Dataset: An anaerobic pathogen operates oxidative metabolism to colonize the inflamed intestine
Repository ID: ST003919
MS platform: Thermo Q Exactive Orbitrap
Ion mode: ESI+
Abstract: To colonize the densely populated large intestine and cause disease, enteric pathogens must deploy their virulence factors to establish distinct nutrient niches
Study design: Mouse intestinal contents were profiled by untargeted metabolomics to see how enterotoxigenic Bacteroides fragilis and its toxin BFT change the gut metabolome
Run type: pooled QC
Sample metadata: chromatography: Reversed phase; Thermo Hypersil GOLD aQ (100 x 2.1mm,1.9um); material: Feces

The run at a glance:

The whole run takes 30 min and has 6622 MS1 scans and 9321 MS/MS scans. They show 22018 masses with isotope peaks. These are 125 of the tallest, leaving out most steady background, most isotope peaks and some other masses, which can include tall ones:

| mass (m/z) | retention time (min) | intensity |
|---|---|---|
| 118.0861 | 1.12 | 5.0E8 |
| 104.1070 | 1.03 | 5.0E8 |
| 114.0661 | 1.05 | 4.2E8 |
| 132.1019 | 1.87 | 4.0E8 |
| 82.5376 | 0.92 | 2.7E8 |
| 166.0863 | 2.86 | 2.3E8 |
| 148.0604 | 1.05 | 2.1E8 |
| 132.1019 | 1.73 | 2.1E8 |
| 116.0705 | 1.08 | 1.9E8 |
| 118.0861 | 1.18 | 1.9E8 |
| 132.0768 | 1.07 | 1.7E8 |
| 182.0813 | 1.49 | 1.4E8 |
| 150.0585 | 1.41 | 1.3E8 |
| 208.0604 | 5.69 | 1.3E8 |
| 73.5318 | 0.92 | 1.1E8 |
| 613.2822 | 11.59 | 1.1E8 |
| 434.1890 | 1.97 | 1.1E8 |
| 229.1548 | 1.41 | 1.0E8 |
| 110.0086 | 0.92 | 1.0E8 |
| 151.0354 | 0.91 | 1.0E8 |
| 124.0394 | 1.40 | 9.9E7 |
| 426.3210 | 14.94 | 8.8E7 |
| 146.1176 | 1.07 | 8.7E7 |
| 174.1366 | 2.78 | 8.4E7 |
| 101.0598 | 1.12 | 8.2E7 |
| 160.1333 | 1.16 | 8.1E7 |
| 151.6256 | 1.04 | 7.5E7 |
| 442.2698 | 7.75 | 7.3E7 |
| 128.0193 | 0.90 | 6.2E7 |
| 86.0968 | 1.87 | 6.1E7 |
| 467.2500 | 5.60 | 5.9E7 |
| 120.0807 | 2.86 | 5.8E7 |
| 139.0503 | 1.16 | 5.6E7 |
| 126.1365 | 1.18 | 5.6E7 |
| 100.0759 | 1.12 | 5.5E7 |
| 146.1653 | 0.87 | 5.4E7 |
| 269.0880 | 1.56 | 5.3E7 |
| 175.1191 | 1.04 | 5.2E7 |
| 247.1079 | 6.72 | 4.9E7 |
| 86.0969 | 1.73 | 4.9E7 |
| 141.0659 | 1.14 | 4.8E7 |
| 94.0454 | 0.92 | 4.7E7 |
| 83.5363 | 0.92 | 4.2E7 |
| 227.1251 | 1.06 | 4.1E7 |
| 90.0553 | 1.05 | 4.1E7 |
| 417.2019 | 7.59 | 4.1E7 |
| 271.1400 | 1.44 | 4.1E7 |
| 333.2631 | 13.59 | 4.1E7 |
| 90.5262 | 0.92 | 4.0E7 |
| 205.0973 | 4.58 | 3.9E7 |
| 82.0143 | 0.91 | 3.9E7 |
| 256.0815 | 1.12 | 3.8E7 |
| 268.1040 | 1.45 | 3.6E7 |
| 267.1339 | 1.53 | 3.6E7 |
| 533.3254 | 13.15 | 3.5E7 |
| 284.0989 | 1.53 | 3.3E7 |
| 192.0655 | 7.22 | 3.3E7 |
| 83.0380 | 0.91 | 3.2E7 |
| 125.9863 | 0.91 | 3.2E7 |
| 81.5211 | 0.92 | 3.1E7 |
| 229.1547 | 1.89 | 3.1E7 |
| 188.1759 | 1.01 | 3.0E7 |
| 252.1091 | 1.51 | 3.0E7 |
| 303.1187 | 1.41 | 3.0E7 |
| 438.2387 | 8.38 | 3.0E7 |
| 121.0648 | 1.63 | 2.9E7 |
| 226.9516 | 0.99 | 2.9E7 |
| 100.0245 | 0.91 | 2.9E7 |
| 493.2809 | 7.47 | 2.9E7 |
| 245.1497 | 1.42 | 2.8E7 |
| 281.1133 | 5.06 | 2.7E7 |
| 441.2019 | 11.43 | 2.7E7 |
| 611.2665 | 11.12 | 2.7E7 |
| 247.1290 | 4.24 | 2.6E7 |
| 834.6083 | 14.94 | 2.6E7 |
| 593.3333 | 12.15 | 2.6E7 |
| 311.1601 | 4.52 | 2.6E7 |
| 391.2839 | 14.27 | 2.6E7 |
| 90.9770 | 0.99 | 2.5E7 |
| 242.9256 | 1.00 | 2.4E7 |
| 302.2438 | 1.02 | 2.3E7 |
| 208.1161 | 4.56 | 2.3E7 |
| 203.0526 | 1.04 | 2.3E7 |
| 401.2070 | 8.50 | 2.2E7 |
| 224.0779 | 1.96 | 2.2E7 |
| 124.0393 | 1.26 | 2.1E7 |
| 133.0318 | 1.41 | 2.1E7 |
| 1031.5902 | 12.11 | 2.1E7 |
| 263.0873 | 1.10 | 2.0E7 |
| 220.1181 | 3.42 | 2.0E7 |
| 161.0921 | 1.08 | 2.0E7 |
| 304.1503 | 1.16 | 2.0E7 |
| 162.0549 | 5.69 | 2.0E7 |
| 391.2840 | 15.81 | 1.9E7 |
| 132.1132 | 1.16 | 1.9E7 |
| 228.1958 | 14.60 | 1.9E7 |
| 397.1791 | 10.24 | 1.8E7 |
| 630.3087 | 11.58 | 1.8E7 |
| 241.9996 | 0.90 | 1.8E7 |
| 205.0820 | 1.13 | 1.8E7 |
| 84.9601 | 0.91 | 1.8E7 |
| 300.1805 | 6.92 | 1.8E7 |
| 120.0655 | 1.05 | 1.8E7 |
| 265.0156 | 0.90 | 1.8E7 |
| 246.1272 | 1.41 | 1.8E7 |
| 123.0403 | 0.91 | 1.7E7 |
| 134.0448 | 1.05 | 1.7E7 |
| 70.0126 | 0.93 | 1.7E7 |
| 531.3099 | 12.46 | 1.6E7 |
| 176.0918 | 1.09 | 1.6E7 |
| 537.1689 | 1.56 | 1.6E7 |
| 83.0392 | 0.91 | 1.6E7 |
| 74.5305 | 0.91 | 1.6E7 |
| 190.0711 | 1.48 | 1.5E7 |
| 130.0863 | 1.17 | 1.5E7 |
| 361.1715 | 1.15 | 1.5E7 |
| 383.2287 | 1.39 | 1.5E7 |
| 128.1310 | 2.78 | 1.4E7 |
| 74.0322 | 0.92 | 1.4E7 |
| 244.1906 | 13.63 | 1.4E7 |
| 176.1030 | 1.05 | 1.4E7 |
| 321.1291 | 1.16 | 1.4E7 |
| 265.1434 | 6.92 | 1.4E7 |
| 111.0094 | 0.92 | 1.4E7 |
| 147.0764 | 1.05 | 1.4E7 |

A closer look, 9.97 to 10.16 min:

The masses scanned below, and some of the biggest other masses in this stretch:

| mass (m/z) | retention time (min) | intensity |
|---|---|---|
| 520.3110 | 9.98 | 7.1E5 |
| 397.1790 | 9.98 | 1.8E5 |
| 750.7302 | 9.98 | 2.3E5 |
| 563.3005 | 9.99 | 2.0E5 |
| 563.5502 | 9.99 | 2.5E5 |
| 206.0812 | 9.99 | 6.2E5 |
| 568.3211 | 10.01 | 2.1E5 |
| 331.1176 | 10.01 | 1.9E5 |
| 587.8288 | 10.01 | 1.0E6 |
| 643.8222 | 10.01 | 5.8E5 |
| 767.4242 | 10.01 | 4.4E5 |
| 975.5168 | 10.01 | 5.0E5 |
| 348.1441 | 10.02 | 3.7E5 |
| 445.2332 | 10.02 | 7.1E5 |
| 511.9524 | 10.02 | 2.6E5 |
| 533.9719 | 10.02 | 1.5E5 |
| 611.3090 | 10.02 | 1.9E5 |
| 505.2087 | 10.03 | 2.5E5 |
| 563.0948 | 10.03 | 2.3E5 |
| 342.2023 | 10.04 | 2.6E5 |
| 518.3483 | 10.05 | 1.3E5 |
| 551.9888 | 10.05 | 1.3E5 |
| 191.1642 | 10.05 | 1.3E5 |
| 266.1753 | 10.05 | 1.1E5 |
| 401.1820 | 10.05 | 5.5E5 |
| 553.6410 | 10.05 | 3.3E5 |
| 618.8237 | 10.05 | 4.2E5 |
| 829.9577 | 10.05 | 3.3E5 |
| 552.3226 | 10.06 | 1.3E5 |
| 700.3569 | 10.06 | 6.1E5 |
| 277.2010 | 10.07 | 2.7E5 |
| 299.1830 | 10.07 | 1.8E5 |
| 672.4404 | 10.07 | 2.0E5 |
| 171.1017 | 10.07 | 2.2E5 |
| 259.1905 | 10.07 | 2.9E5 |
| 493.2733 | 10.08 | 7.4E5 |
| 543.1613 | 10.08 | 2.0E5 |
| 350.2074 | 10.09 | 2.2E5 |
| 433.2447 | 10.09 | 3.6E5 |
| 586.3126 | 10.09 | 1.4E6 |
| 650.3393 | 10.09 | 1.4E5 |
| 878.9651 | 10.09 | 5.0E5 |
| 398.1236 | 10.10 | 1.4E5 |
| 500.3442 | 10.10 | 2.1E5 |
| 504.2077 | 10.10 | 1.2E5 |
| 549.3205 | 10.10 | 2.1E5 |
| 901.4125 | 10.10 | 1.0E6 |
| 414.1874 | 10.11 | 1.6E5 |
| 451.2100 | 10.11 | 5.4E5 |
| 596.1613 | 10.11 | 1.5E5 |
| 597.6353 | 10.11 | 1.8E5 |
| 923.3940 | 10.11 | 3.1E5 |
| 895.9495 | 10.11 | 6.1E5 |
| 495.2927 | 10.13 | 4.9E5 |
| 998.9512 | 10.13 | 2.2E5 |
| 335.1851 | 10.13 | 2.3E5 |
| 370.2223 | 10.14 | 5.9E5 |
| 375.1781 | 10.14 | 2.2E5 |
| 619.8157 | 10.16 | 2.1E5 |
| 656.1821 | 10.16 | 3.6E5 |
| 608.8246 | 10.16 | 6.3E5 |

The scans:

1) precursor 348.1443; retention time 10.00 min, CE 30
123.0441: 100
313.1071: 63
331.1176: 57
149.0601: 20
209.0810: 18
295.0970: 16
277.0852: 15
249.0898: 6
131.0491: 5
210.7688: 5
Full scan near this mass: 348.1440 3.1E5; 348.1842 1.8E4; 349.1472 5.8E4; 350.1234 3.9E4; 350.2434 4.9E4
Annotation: Likely formula C18H18O6 ([M+NH4]+, ion C18H22NO6+). (p = 0.99). Class: Furanoid lignans.
Possible structures for C18H18O6 [M+NH4]+ (probability): 3,4-bis[(3,4-dihydroxyphenyl)methyl]oxolan-2-one, O=C1OCC(Cc2ccc(O)c(O)c2)C1Cc1ccc(O)c(O)c1 (48%) | 4,4-bis[(3,4-dihydroxyphenyl)methyl]oxolan-2-one, O=C1CC(Cc2ccc(O)c(O)c2)(Cc2ccc(O)c(O)c2)CO1 (5%) | something else (47%)
Peak formulas, by exact mass: 123.0441: C7H7O2+ | 131.0491: C9H7O+ | 149.0601: C9H9O2+ (loss of C9H13NO4) | 209.0810: C11H13O4+ (loss of C7H9NO2) | 277.0852: C18H13O3+ | 295.0970: C18H15O4+ (loss of 2 H2O + NH3) | 313.1071: C18H17O5+ (loss of H2O + NH3) | 331.1176: C18H19O6+ (loss of NH3)

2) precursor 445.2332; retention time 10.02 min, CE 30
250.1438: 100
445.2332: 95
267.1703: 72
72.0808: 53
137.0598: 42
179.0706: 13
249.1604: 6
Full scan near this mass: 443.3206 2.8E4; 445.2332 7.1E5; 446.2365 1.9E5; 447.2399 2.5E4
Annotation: Tentatively JBIR-94, COc1cc(CCC(=O)NCCCCNC(=O)CCc2ccc(O)c(OC)c2)ccc1O (C24H32N2O6, [M+H]+). (p = 0.70).
Possible structures for C24H32N2O6 [M+H]+ (probability): JBIR-94, COc1cc(CCC(=O)NCCCCNC(=O)CCc2ccc(O)c(OC)c2)ccc1O (70%) | something else (30%)
Peak formulas, by exact mass: 72.0808: C4H10N+ | 137.0598: C8H9O2+ | 179.0706: C10H11O3+ | 249.1604: C14H21N2O2+ (loss of C10H12O4) | 250.1438: C14H20NO3+ (loss of C10H13NO3) | 267.1703: C14H23N2O3+ (loss of C10H10O3) | 445.2332: C24H33N2O6+ precursor

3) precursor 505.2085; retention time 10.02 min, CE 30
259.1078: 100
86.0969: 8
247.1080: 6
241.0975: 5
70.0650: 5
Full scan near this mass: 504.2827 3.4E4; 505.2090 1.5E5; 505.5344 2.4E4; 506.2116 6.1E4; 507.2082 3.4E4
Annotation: Best ion formula, uncertain: C27H34KN2O5+. This ion alone may not settle the call. (p = 0.74).
Peak formulas, by exact mass: 70.0650: C4H8N+ | 86.0969: C5H12N+ | 241.0975: C14H13N2O2+ | 247.1080: C13H15N2O3+ | 259.1078: C14H15N2O3+

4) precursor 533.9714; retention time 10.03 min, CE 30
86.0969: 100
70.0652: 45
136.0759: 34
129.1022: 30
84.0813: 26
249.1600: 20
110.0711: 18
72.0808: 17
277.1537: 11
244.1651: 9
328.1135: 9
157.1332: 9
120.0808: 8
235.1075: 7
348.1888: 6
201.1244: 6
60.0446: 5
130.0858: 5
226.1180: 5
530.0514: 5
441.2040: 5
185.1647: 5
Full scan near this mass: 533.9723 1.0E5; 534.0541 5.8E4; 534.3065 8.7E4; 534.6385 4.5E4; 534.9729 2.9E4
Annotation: Small ions: 157.1332 C8H17N2O+, 136.0759 C8H10NO+, 129.1022 C6H13N2O+, 120.0808 C8H10N+, 110.0711 C5H8N3+, 86.0969 C5H12N+, 84.0813 C5H10N+, 72.0808 C4H10N+, 70.0652 C4H8N+, 60.0446 C2H6NO+. Possible markers: 136.0759 (tyrosine immonium), 110.0711 (histidine immonium), 86.0969 (leucine or isoleucine immonium). The spectrum may be mixed.

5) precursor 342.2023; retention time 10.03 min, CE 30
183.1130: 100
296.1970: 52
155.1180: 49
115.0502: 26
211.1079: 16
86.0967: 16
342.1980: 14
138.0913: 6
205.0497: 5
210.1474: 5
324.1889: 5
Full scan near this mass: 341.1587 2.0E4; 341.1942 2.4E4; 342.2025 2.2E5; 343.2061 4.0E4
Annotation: The ion is C16H28N3O5+. (p = 0.94). Class: Carboxylic acids and derivatives.
Peak formulas, by exact mass: 86.0967: C5H12N+ | 115.0502: C4H7N2O2+ | 138.0913: C8H12NO+ | 155.1180: C8H15N2O+ (loss of C8H13NO4) | 183.1130: C9H15N2O2+ (loss of C7H13NO3) | 211.1079: C10H15N2O3+ (loss of C6H13NO2) | 296.1970: C15H26N3O3+ (loss of CH2O2)

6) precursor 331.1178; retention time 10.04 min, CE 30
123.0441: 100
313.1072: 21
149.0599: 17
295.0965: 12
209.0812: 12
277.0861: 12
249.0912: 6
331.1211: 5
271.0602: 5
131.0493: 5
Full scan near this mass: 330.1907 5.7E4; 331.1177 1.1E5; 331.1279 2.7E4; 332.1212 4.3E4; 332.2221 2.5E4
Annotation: Elutes with scan 1, and the two masses fit one molecule, C18H18O6, as [M+NH4]+ there and [M+H]+ here. Tentatively 3,4-bis[(3,4-dihydroxyphenyl)methyl]oxolan-2-one, O=C1OCC(Cc2ccc(O)c(O)c2)C1Cc1ccc(O)c(O)c1 (C18H18O6, [M+H]+). (p = 0.54). Class: Furanoid lignans.
Possible structures for C18H18O6 [M+H]+ (probability): 3,4-bis[(3,4-dihydroxyphenyl)methyl]oxolan-2-one, O=C1OCC(Cc2ccc(O)c(O)c2)C1Cc1ccc(O)c(O)c1 (54%) | 4,4-bis[(3,4-dihydroxyphenyl)methyl]oxolan-2-one, O=C1CC(Cc2ccc(O)c(O)c2)(Cc2ccc(O)c(O)c2)CO1 (6%) | something else (40%)
Peak formulas, by exact mass: 123.0441: C7H7O2+ | 131.0493: C9H7O+ | 149.0599: C9H9O2+ (loss of C9H10O4) | 209.0812: C11H13O4+ (loss of C7H6O2) | 249.0912: C17H13O2+ | 271.0602: C15H11O5+ (loss of C3H8O) | 277.0861: C18H13O3+ (loss of 3 H2O) | 295.0965: C18H15O4+ (loss of 2 H2O) | 313.1072: C18H17O5+ (loss of H2O) | 331.1211: C18H19O6+ precursor

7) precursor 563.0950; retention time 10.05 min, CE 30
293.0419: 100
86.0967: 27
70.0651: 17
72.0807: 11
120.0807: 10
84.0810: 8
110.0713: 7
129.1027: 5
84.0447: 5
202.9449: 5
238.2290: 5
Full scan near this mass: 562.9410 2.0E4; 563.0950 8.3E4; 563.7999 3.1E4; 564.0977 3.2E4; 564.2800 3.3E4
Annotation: Small ions: 129.1027 C6H13N2O+, 120.0807 C8H10N+, 110.0713 C5H8N3+, 86.0967 C5H12N+, 84.0810 C5H10N+, 84.0447 C4H6NO+, 72.0807 C4H10N+, 70.0651 C4H8N+. Possible markers: 86.0967 (leucine or isoleucine immonium), 70.0651 (proline immonium).

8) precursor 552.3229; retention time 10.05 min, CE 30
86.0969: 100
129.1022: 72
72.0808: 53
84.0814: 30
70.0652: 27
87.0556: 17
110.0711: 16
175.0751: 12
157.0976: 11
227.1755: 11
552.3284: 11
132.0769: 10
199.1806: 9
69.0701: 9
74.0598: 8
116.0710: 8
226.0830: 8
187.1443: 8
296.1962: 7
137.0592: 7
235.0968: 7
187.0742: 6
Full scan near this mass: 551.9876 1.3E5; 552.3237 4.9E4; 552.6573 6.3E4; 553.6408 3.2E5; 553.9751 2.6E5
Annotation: Small ions: 157.0976 C7H13N2O2+, 129.1022 C6H13N2O+, 116.0710 C5H10NO2+, 110.0711 C5H8N3+, 87.0556 C3H7N2O+, 86.0969 C5H12N+, 74.0598 C3H8NO+, 72.0808 C4H10N+, 70.0652 C4H8N+, 69.0701 C5H9+. Possible markers: 110.0711 (histidine immonium), 86.0969 (leucine or isoleucine immonium), 70.0652 (proline immonium). The spectrum may be mixed.

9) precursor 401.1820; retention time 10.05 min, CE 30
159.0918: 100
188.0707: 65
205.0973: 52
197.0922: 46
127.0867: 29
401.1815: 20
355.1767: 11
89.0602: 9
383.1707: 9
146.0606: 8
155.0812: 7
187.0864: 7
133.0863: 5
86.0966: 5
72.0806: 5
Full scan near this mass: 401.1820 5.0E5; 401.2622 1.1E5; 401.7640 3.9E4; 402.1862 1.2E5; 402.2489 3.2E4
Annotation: Likely formula C20H24N4O5 ([M+H]+, ion C20H25N4O5+). (p = 0.94). Class: Carboxylic acids and derivatives.
Possible structures for C20H24N4O5 [M+H]+ (probability): CC(C)C1N=C(O)C(CC(=O)NC(Cc2c[nH]c3ccccc23)C(=O)O)N=C1O (in silico) (6%) | CC=C(NC(=O)C(C)NC(C)=O)C(=O)NC(Cc1c[nH]c2ccccc12)C(=O)O (in silico) (4%) | something else (90%)
Peak formulas, by exact mass: 72.0806: C4H10N+ | 86.0966: C5H12N+ | 127.0867: C6H11N2O+ | 146.0606: C9H8NO+ | 155.0812: C7H11N2O2+ | 159.0918: C10H11N2+ | 187.0864: C11H11N2O+ | 188.0707: C11H10NO2+ | 197.0922: C9H13N2O3+ | 205.0973: C11H13N2O2+ (loss of C9H12N2O3) | 355.1767: C19H23N4O3+ (loss of CH2O2) | 383.1707: C20H23N4O4+ (loss of H2O) | 401.1815: C20H25N4O5+ precursor

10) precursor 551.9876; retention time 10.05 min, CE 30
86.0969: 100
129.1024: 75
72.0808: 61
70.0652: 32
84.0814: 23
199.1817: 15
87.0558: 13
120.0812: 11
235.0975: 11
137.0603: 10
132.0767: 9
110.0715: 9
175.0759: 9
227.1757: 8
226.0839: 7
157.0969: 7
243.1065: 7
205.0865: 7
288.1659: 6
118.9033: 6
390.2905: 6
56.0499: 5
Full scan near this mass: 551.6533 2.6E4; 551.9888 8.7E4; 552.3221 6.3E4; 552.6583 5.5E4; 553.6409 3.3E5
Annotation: Small ions: 157.0969 C7H13N2O2+, 137.0603 C8H9O2+, 129.1024 C6H13N2O+, 120.0812 C8H10N+, 110.0715 C5H8N3+, 87.0558 C3H7N2O+, 86.0969 C5H12N+, 72.0808 C4H10N+, 70.0652 C4H8N+, 56.0499 C3H6N+. Possible markers: 86.0969 (leucine or isoleucine immonium), 70.0652 (proline immonium). The spectrum may be mixed.

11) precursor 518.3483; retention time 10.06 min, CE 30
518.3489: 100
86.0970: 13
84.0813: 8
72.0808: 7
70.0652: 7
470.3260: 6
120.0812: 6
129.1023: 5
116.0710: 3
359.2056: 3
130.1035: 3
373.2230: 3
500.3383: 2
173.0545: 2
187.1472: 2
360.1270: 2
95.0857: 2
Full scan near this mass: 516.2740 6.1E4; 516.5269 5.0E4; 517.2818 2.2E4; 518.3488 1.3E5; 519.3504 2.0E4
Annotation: Losses from the precursor: H2O to 500.3383. Small ions: 129.1023 C6H13N2O+, 120.0812 C8H10N+, 116.0710 C5H10NO2+, 95.0857 C7H11+, 86.0970 C5H12N+, 84.0813 C5H10N+, 72.0808 C4H10N+, 70.0652 C4H8N+. Possible markers: 120.0812 (phenylalanine immonium), 86.0970 (leucine or isoleucine immonium), 84.0813 (lysine or pipecolate immonium).

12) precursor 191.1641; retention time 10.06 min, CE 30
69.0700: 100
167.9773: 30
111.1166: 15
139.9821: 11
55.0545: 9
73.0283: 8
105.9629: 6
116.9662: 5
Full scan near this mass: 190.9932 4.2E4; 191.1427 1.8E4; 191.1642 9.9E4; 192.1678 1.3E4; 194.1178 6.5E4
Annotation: Likely formula C10H22O3 ([M+H]+, ion C10H23O3+). (p = 0.81).
Possible structures for C10H22O3 [M+H]+ (probability): 8-(2-hydroxyethoxy)octan-1-ol, OCCCCCCCCOCCO (18%) | something else (82%)
Peak formulas, by exact mass: 55.0545: C4H7+ | 69.0700: C5H9+ | 73.0283: C3H5O2+ | 111.1166: C8H15+

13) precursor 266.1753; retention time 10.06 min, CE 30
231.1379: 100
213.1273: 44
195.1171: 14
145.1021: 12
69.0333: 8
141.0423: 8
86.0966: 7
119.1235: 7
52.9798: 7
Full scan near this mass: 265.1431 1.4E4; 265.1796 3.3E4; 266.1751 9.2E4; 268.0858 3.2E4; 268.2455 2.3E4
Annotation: The ion is C15H24NO3+. (p = 1.00).
Peak formulas, by exact mass: 69.0333: C4H5O+ (loss of C11H19NO2) | 86.0966: C5H12N+ (loss of C10H12O3) | 145.1021: C11H13+ (loss of C4H11NO3) | 195.1171: C15H15+ | 213.1273: C15H17O+ (loss of 2 H2O + NH3) | 231.1379: C15H19O2+ (loss of H2O + NH3)

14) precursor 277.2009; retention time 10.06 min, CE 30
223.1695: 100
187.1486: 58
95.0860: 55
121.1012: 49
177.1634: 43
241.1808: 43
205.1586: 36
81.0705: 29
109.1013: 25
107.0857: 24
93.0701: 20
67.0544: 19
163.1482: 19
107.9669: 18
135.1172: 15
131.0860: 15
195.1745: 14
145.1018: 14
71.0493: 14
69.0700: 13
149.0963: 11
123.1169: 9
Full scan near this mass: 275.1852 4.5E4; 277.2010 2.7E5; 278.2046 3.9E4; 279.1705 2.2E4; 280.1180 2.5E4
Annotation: Likely formula C14H28O5 ([M+H]+, ion C14H29O5+). (p = 0.99).
Peak formulas, by exact mass: 67.0544: C5H7+ | 69.0700: C5H9+ | 71.0493: C4H7O+ | 81.0705: C6H9+ | 93.0701: C7H9+ | 95.0860: C7H11+ | 107.0857: C8H11+ | 109.1013: C8H13+ | 121.1012: C9H13+ | 123.1169: C9H15+ | 131.0860: C10H11+ | 135.1172: C10H15+ | 145.1018: C11H13+ | 149.0963: C10H13O+ | 163.1482: C12H19+ | 177.1634: C13H21+ | 187.1486: C14H19+ | 195.1745: C13H23O+ | 205.1586: C14H21O+ | 223.1695: C14H23O2+ (loss of 3 H2O) | 241.1808: C14H25O3+ (loss of 2 H2O)

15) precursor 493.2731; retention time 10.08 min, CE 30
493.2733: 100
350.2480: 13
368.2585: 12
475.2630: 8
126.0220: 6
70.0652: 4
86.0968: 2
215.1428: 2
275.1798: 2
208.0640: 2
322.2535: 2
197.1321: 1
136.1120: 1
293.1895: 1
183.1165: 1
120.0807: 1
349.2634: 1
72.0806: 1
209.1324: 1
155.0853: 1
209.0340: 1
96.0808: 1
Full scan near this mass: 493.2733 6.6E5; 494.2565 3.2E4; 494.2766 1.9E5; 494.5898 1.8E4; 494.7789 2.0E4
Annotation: Losses from the precursor: H2O to 475.2630. Formula candidates: C26H41N2O5S+, score 0.90. The first would be C26H40N2O5S as [M+H]+. If C26H41N2O5S+: peaks explained: 475.2630 C26H39N2O4S+, 368.2585 C24H34NO2+, 350.2480 C24H32NO+, 349.2634 C24H33N2+, 322.2535 C23H32N+, 275.1798 C13H27N2O2S+, 215.1428 C15H19O+, 208.0640 C7H14NO4S+, 197.1321 C15H17+, 183.1165 C14H15+, 155.0853 C12H11+, 136.1120 C9H14N+, 126.0220 C2H8NO3S+, 120.0807 C8H10N+, 96.0808 C6H10N+, 86.0968 C5H12N+, 72.0806 C4H10N+, 70.0652 C4H8N+.

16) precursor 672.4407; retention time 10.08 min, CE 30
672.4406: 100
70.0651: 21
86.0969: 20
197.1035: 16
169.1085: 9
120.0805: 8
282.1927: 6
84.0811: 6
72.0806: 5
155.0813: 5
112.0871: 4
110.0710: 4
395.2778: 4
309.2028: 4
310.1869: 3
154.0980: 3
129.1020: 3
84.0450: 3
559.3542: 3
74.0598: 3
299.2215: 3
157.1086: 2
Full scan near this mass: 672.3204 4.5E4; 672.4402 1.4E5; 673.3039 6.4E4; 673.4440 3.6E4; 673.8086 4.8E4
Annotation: Likely formula C30H57N9O8 ([M+H]+, ion C30H58N9O8+). A better scan would help confirm this. (p = 0.79).
Peak formulas, by exact mass: 70.0651: C4H8N+ | 72.0806: C4H10N+ | 74.0598: C3H8NO+ | 84.0450: C4H6NO+ | 84.0811: C5H10N+ | 86.0969: C5H12N+ | 110.0710: C5H8N3+ | 112.0871: C5H10N3+ | 120.0805: C8H10N+ | 129.1020: C6H13N2O+ | 154.0980: C7H12N3O+ | 155.0813: C7H11N2O2+ | 157.1086: C6H13N4O+ | 169.1085: C7H13N4O+ | 197.1035: C8H13N4O2+ | 282.1927: C13H24N5O2+ | 299.2215: C17H31O4+ | 672.4406: C30H58N9O8+ precursor

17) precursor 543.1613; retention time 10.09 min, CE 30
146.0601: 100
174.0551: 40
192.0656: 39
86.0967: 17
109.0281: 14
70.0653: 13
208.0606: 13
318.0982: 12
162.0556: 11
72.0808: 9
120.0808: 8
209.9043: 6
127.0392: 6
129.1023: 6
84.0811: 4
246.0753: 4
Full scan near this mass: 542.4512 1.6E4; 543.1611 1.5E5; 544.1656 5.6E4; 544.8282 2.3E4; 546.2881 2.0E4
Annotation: Formula candidates: C26H27N2O11+, score 0.56. The first would be C26H26N2O11 as [M+H]+. If C26H27N2O11+: peaks explained: 318.0982 C16H16NO6+, 246.0753 C13H12NO4+, 208.0606 C10H10NO4+, 192.0656 C10H10NO3+, 174.0551 C10H8NO2+, 162.0556 C9H8NO2+, 146.0601 C9H8NO+, 129.1023 C6H13N2O+, 127.0392 C6H7O3+, 120.0808 C8H10N+, 109.0281 C6H5O2+, 86.0967 C5H12N+, 84.0811 C5H10N+, 72.0808 C4H10N+, 70.0653 C4H8N+.

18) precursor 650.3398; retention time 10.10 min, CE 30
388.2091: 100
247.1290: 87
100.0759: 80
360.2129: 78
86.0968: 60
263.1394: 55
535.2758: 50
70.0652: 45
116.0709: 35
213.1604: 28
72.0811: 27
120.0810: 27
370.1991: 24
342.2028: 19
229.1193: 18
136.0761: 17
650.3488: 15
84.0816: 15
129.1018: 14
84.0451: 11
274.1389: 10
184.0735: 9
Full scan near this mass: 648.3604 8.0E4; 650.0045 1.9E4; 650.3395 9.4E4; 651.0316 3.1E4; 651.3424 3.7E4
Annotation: Likely formula C31H47N5O10 ([M+H]+, ion C31H48N5O10+). (p = 0.74).
Peak formulas, by exact mass: 70.0652: C4H8N+ | 72.0811: C4H10N+ | 84.0451: C4H6NO+ | 84.0816: C5H10N+ | 86.0968: C5H12N+ | 100.0759: C5H10NO+ | 116.0709: C5H10NO2+ | 120.0810: C8H10N+ | 129.1018: C6H13N2O+ | 136.0761: C8H10NO+ | 213.1604: C11H21N2O2+ | 229.1193: C10H17N2O4+ | 247.1290: C10H19N2O5+ | 263.1394: C14H19N2O3+ | 342.2028: C16H28N3O5+ | 360.2129: C16H30N3O6+ | 388.2091: C17H30N3O7+ | 535.2758: C26H39N4O8+ (loss of C5H9NO2)

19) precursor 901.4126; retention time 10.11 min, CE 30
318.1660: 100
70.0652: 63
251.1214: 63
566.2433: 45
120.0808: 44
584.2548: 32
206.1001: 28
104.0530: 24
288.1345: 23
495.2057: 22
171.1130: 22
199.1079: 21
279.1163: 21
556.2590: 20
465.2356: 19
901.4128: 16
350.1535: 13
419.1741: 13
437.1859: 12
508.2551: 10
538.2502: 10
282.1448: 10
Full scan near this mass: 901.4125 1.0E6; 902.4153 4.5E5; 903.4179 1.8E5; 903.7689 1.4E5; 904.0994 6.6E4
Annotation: Best ion formula, uncertain: C42H61N8O12S+. (p = 0.69).
Possible structures for C42H60N8O12S [M+H]+ (probability): CSCCC(N)C(=O)NC(Cc1ccccc1)C(=O)NC(C)C(=O)NC(CO)C(=O)NC(Cc1ccccc1)C(=O)N1CCCC1C(=O)NC(C(=O)NC(C(=O)O)C(C)O)C(C)O (in silico) (12%) | something else (88%)
Peak formulas, by exact mass: 70.0652: C4H8N+ | 104.0530: C4H10NS+ | 120.0808: C8H10N+ | 171.1130: C8H15N2O2+ | 282.1448: C13H20N3O4+ | 318.1660: C13H24N3O6+ | 901.4128: C42H61N8O12S+ precursor

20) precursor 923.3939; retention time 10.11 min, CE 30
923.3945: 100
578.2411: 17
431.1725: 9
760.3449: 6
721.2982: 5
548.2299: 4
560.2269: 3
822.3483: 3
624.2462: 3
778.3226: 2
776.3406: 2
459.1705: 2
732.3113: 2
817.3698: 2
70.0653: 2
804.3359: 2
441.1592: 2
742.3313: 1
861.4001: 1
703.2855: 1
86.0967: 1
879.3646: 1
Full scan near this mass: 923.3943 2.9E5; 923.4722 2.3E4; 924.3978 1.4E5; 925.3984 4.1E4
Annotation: Small ions: 86.0967 C5H12N+, 70.0653 C4H8N+.

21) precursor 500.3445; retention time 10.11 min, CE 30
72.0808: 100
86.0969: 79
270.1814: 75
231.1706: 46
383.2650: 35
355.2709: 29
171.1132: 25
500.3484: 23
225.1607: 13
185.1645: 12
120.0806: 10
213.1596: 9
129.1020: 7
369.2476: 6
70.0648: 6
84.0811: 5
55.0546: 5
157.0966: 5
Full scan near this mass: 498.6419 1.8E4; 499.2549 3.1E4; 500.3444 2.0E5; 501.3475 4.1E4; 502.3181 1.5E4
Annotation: Likely formula C24H45N5O6 ([M+H]+, ion C24H46N5O6+). (p = 0.98).
Peak formulas, by exact mass: 55.0546: C4H7+ | 70.0648: C4H8N+ | 72.0808: C4H10N+ | 84.0811: C5H10N+ | 86.0969: C5H12N+ | 120.0806: C8H10N+ | 129.1020: C6H13N2O+ | 157.0966: C7H13N2O2+ | 171.1132: C8H15N2O2+ | 185.1645: C10H21N2O+ | 213.1596: C11H21N2O2+ | 225.1607: C12H21N2O2+ | 231.1706: C11H23N2O3+ | 270.1814: C13H24N3O3+ | 355.2709: C18H35N4O3+ (loss of C6H11NO3) | 383.2650: C19H35N4O4+ (loss of C5H11NO2) | 500.3484: C24H46N5O6+ precursor

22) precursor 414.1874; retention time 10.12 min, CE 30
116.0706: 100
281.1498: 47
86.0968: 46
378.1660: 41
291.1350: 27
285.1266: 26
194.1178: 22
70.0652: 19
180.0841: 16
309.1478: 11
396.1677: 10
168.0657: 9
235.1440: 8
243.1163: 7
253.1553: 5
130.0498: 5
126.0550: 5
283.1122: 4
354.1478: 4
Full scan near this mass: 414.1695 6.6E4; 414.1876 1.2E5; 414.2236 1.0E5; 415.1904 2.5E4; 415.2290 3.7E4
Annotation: Losses from the precursor: 2 H2O to 378.1660. Small ions: 168.0657 C8H10NO3+, 116.0706 C5H10NO2+, 86.0968 C5H12N+, 70.0652 C4H8N+. Possible markers: 86.0968 (leucine or isoleucine immonium), 70.0652 (proline immonium). Formula candidates: C18H28N3O8+, score 0.34. The spectrum may be mixed.

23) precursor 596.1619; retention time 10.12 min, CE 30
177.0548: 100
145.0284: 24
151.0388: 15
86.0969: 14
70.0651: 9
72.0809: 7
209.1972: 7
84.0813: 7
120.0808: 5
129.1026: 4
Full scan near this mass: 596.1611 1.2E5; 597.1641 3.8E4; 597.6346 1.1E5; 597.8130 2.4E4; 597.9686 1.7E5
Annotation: The ion is C26H30NO15+. (p = 0.96).
Peak formulas, by exact mass: 145.0284: C9H5O2+ | 151.0388: C8H7O3+ | 177.0548: C10H9O3+

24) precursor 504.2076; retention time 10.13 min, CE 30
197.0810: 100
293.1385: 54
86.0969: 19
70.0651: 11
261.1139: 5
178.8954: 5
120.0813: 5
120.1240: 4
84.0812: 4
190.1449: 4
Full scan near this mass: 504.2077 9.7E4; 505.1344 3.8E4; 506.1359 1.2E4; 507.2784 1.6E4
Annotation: Formula candidates: C22H34NO12+, score 0.86. If C22H34NO12+: peaks explained: 293.1385 C16H21O5+, 197.0810 C10H13O4+, 190.1449 C9H20NO3+.

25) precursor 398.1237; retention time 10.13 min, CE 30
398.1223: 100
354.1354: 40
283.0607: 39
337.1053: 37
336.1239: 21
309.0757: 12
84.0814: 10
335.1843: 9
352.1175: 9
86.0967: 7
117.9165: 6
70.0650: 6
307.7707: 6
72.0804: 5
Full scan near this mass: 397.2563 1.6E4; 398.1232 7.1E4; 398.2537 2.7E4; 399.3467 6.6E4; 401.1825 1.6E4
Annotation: Likely formula C21H19NO7 ([M+H]+, ion C21H20NO7+). (p = 0.89).
Possible structures for C21H19NO7 [M+H]+ (probability): O=C(O)N1CCCCC1c1c(O)cc2oc(-c3ccc(O)cc3)cc(=O)c2c1O (in silico) (11%) | something else (89%)
Peak formulas, by exact mass: 70.0650: C4H8N+ | 72.0804: C4H10N+ | 84.0814: C5H10N+ | 86.0967: C5H12N+ | 283.0607: C16H11O5+ (loss of C5H9NO2) | 309.0757: C18H13O5+ (loss of C3H7NO2) | 336.1239: C20H18NO4+ (loss of CH2O3) | 352.1175: C20H18NO5+ (loss of CH2O2) | 398.1223: C21H20NO7+ precursor

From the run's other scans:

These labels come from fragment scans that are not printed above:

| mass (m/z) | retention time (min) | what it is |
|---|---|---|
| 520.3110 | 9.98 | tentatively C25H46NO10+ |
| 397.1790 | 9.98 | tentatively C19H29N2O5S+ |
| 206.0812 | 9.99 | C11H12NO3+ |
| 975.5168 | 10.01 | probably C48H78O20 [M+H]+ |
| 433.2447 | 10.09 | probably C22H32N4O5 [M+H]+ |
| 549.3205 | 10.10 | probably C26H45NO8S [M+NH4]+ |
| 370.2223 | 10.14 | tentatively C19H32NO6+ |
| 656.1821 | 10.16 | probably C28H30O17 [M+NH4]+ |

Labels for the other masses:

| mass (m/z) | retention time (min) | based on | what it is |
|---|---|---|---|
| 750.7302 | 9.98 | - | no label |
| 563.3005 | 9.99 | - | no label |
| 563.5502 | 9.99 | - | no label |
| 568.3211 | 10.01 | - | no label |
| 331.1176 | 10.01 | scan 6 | tentatively 3,4-bis[(3,4-dihydroxyphenyl)methyl]oxolan-2-one, C18H18O6 [M+H]+ |
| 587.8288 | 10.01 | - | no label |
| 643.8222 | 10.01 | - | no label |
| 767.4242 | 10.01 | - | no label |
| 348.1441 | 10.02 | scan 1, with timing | probably [M+NH4]+ of the molecule that gives 331.1176 (C18H18O6) |
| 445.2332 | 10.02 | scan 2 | tentatively JBIR-94, C24H32N2O6 [M+H]+ |
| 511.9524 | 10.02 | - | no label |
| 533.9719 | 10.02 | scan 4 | no label |
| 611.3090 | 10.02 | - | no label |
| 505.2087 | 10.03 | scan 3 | tentatively C27H34KN2O5+ |
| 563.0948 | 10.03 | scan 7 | no label |
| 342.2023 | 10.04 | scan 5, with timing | C16H28N3O5+, probably an in-source fragment of the molecule that gives 650.3393 (C31H47N5O10) |
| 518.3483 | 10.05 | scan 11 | no label |
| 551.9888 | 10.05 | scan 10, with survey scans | probably an isotope peak of 551.6520 |
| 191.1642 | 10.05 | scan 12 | probably C10H22O3 [M+H]+ |
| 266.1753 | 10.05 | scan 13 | C15H24NO3+ |
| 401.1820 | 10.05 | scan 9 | probably C20H24N4O5 [M+H]+ |
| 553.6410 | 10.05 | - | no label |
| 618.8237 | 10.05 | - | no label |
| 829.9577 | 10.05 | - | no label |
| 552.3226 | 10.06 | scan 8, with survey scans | probably an isotope peak of 551.6520 |
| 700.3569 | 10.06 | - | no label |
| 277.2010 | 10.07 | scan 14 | probably C14H28O5 [M+H]+ |
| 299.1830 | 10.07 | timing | probably [M+Na]+ of the molecule that gives 277.2010 (C14H28O5) |
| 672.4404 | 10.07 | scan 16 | probably C30H57N9O8 [M+H]+ |
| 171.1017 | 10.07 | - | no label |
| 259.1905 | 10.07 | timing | probably [M+H-H2O]+ of the molecule that gives 277.2010 (C14H28O5) |
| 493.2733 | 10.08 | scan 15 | no label |
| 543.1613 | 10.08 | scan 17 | no label |
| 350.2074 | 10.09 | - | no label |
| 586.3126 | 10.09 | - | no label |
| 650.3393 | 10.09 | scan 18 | probably C31H47N5O10 [M+H]+ |
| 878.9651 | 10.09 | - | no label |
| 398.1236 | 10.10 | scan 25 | probably C21H19NO7 [M+H]+ |
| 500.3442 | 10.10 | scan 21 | probably C24H45N5O6 [M+H]+ |
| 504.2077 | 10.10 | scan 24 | no label |
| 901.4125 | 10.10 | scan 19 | tentatively C42H61N8O12S+ |
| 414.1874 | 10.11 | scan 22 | no label |
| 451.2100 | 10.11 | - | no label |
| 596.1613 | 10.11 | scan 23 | C26H30NO15+ |
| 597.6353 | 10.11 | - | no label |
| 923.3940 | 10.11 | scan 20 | no label |
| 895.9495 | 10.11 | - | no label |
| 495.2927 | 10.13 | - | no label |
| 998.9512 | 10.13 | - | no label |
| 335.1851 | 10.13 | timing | probably [M+H-H2O]+ of the molecule that gives 370.2223 (tentatively C19H28O6) |
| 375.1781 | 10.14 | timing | probably [M+Na]+ of the molecule that gives 370.2223 (tentatively C19H28O6) |
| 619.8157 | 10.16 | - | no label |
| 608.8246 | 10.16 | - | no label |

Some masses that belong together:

- At 10.01 min, 2 masses probably come from one molecule, tentatively 3,4-bis[(3,4-dihydroxyphenyl)methyl]oxolan-2-one (C18H18O6): 331.1176 [M+H]+ and 348.1441 [M+NH4]+.
- At 10.07 min, 3 masses probably come from one molecule, C14H28O5: 277.2010 [M+H]+, 299.1830 [M+Na]+ and 259.1905 [M+H-H2O]+.
- At 10.09 min, 2 masses probably come from one molecule, C31H47N5O10: 650.3393 [M+H]+ and 342.2023 fragment.
- At 10.14 min, 3 masses probably come from one molecule, C19H28O6: 370.2223 [M+NH4]+, 375.1781 [M+Na]+ and 335.1851 [M+H-H2O]+.